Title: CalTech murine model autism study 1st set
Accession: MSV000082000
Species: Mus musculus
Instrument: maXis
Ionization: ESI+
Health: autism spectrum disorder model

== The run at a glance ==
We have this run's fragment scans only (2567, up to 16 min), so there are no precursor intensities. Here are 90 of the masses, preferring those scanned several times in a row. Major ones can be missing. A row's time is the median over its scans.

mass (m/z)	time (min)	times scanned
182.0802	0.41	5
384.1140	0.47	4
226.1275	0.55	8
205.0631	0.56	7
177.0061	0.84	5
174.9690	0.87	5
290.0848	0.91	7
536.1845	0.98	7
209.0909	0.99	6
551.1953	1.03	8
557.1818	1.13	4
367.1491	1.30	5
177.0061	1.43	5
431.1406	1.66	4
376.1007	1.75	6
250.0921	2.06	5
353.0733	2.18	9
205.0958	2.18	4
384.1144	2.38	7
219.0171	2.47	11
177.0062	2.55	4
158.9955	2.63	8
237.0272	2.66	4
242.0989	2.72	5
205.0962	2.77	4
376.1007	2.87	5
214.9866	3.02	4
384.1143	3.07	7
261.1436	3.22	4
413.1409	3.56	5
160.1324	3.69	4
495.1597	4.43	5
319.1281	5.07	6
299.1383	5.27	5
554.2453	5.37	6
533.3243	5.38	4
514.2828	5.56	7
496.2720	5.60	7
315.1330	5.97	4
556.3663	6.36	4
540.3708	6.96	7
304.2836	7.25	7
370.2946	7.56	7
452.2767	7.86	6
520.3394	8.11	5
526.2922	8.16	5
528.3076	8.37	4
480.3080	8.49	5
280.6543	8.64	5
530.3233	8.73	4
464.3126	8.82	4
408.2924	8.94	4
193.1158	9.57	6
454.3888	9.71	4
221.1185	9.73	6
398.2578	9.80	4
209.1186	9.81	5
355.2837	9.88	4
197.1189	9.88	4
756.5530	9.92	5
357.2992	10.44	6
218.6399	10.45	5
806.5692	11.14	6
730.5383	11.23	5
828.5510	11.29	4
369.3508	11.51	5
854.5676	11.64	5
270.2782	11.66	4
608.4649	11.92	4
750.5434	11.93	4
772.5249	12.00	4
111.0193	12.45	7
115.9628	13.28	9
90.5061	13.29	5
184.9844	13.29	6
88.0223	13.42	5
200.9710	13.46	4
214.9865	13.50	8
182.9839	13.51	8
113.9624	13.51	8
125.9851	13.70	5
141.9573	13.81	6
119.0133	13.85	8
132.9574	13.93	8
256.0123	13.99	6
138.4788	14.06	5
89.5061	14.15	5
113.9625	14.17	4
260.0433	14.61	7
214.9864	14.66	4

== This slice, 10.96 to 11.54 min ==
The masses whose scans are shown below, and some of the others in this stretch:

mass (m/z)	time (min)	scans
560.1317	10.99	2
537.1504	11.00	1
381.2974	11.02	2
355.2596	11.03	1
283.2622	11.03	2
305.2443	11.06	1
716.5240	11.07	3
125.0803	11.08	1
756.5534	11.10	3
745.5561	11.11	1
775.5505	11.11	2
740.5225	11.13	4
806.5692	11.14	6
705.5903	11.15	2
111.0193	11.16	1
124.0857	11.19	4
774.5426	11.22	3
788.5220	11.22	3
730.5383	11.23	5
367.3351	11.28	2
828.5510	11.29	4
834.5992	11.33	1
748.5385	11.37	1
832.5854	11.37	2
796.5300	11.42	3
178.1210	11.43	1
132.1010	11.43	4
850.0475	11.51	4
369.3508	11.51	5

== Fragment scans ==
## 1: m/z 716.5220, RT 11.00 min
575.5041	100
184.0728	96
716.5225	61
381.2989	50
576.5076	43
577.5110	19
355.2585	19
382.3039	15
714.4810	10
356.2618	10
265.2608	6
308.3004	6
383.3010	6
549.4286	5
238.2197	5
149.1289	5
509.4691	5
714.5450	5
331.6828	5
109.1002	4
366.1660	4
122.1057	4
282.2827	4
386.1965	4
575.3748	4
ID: Ion formula C39H75NO8P+; adduct and structure open.
Assigned peaks: 109.1002 C8H13+ | 184.0728 C5H15NO4P+ | 381.2989 C23H41O4+ | 509.4691 C36H61O+ | 716.5225 precursor

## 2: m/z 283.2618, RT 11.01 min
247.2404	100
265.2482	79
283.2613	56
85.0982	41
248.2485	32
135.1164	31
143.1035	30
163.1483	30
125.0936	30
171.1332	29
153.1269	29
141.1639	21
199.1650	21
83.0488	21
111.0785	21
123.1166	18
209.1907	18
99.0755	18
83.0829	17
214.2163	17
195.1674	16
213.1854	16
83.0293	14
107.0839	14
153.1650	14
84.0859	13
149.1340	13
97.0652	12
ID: Ion formula C18H35O2+; adduct and structure open. This scan alone may not settle the call.

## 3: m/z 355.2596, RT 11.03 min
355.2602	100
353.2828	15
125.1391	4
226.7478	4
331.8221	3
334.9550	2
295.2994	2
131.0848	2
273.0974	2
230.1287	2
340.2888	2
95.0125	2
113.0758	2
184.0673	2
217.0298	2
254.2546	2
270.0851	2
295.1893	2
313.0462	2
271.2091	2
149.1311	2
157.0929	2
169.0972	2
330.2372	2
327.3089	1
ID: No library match. Formula: undetermined. Small ions: 149.1311 C11H17+, 131.0848 C10H11+, 95.0125 C5H3O2+.

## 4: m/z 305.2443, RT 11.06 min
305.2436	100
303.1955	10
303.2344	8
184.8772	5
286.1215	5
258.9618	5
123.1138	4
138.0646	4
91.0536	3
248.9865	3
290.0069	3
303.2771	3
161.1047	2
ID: Ion formula C18H34NaO2+; adduct and structure open. Another ion of the same compound would help confirm this.

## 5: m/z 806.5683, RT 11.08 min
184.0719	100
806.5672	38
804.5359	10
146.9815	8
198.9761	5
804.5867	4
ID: Likely formula C46H80NO8P ([M+H]+, ion C46H81NO8P+). This scan alone may not settle the call.
Assigned peaks: 184.0719 C5H15NO4P+ | 806.5672 precursor

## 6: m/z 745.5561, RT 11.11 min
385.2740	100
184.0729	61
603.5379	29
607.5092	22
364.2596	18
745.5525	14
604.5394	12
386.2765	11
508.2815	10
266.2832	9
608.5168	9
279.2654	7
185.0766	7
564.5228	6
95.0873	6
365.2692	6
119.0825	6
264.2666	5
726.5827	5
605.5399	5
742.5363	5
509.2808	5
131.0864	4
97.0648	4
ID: Tentative composition C41H79NO8P+. Likely class: Glycerophospholipids. What was isolated is the M+1 isotope of that ion.

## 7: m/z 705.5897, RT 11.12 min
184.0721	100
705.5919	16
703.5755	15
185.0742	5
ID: Level 3: SM 34:0;O2 | C39H81N2O6P | [M+H]+. Only the total of carbons and double bonds is known.
Assigned peaks: 184.0721 C5H15NO4P+ | 705.5919 precursor

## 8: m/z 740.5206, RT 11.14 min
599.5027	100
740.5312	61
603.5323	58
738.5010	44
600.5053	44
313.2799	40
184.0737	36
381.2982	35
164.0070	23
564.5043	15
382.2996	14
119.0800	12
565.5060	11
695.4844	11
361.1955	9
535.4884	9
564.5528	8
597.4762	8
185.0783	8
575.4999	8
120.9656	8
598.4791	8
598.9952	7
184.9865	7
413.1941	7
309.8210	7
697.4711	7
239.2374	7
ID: Tentative composition C41H75NO8P+.
Assigned peaks: 361.1955 C14H34O8P+ | 381.2982 C23H41O4+ | 575.4999 C37H67O4+ | 599.5027 C39H67O4+ | 603.5323 C39H71O4+ | 695.4844 C39H70NO7P+• | 697.4711 C39H70O8P+ (C2H5N lost)

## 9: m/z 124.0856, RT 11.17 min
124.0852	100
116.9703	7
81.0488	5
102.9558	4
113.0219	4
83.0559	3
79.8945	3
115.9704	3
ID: Ion formula C6H10N3+; adduct and structure open. This scan alone may not settle the call.

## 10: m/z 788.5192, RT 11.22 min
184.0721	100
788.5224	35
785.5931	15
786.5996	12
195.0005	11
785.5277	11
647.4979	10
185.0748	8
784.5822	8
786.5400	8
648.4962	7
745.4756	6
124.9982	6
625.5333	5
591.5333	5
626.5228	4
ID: Tentative composition C45H75NO8P+.
Assigned peaks: 124.9982 C2H6O4P+ | 184.0721 C5H15NO4P+ | 591.5333 C38H71O4+ | 745.4756 C43H70O8P+ (C2H5N lost) | 788.5224 precursor

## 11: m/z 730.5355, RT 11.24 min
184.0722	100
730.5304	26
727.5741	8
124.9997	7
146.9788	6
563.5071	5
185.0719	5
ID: Probably PC 32:2, C40H76NO8P, as [M+H]+.
Assigned peaks: 124.9997 C2H6O4P+ | 184.0722 C5H15NO4P+ | 730.5304 precursor

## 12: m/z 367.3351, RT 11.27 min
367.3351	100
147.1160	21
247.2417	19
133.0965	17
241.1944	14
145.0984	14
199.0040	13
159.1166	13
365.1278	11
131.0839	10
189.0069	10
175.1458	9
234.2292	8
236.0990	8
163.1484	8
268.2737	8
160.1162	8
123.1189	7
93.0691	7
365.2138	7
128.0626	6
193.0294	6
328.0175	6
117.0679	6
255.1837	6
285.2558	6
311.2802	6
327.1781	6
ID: Tentative composition C27H43+.

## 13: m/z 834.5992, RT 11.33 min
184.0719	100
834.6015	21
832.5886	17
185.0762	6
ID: [M+H]+ of PC 40:6, C48H84NO8P (rule-based lipid annotation).
Assigned peaks: 184.0719 C5H15NO4P+ | 834.6015 precursor

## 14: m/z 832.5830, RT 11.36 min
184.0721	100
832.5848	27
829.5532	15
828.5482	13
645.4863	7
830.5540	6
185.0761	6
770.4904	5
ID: Likely formula C48H82NO8P ([M+H]+, ion C48H83NO8P+). Likely class: Glycerophospholipids.
Assigned peaks: 184.0721 C5H15NO4P+ | 832.5848 precursor

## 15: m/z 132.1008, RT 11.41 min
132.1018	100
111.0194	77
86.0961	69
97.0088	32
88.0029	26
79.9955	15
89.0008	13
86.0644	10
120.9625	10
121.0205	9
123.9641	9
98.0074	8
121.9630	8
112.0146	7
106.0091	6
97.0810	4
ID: Ion formula C6H14NO2+; adduct and structure open.

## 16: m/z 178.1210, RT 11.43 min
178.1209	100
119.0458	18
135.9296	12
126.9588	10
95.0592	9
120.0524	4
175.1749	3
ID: Ion formula C11H16NO+; adduct and structure open. This scan alone may not settle the call.

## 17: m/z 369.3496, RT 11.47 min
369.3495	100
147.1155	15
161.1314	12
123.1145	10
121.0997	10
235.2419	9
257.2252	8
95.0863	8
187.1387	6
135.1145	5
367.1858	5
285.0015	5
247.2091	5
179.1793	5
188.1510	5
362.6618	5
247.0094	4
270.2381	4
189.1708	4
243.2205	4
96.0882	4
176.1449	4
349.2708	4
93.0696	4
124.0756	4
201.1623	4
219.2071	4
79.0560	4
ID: Tentative composition C27H45+.

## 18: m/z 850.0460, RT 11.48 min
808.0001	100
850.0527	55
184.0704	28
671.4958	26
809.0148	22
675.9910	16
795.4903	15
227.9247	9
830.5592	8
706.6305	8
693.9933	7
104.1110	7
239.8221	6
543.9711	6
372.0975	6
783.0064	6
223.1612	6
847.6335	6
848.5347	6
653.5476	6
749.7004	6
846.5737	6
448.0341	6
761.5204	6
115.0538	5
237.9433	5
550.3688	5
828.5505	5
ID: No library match. Formula: undetermined. Losses from the precursor: C3H6 to 808.0001. Small ions: 115.0538 C9H7+.

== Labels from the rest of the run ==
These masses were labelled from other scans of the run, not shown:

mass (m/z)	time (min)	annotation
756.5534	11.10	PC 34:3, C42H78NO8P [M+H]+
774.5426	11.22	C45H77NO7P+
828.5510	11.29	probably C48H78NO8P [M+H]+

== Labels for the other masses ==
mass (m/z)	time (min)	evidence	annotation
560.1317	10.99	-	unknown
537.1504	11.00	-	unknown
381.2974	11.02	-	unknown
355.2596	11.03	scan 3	unknown
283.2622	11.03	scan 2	probably C18H35O2+
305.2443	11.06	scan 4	probably C18H34NaO2+
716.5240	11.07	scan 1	C39H75NO8P+
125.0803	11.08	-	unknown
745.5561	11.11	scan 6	perhaps an isotope peak of C41H79NO8P+
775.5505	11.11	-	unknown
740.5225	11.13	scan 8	tentatively C41H75NO8P+
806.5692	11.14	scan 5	probably C46H80NO8P [M+H]+
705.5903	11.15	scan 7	SM 34:0;O2, C39H81N2O6P [M+H]+
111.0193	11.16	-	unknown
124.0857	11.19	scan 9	probably C6H10N3+
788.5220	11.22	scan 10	tentatively C45H75NO8P+
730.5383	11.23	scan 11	likely PC 32:2, C40H76NO8P [M+H]+
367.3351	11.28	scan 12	tentatively C27H43+
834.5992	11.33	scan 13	PC 40:6, C48H84NO8P [M+H]+
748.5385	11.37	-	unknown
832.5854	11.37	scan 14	probably C48H82NO8P [M+H]+
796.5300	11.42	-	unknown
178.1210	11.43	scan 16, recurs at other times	probably C11H16NO+ (perhaps background, or a peak's tail)
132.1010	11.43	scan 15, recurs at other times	probably C6H14NO2+ (perhaps background, or a peak's tail)
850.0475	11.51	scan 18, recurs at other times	unknown (perhaps background, or a peak's tail)
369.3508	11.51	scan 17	tentatively C27H45+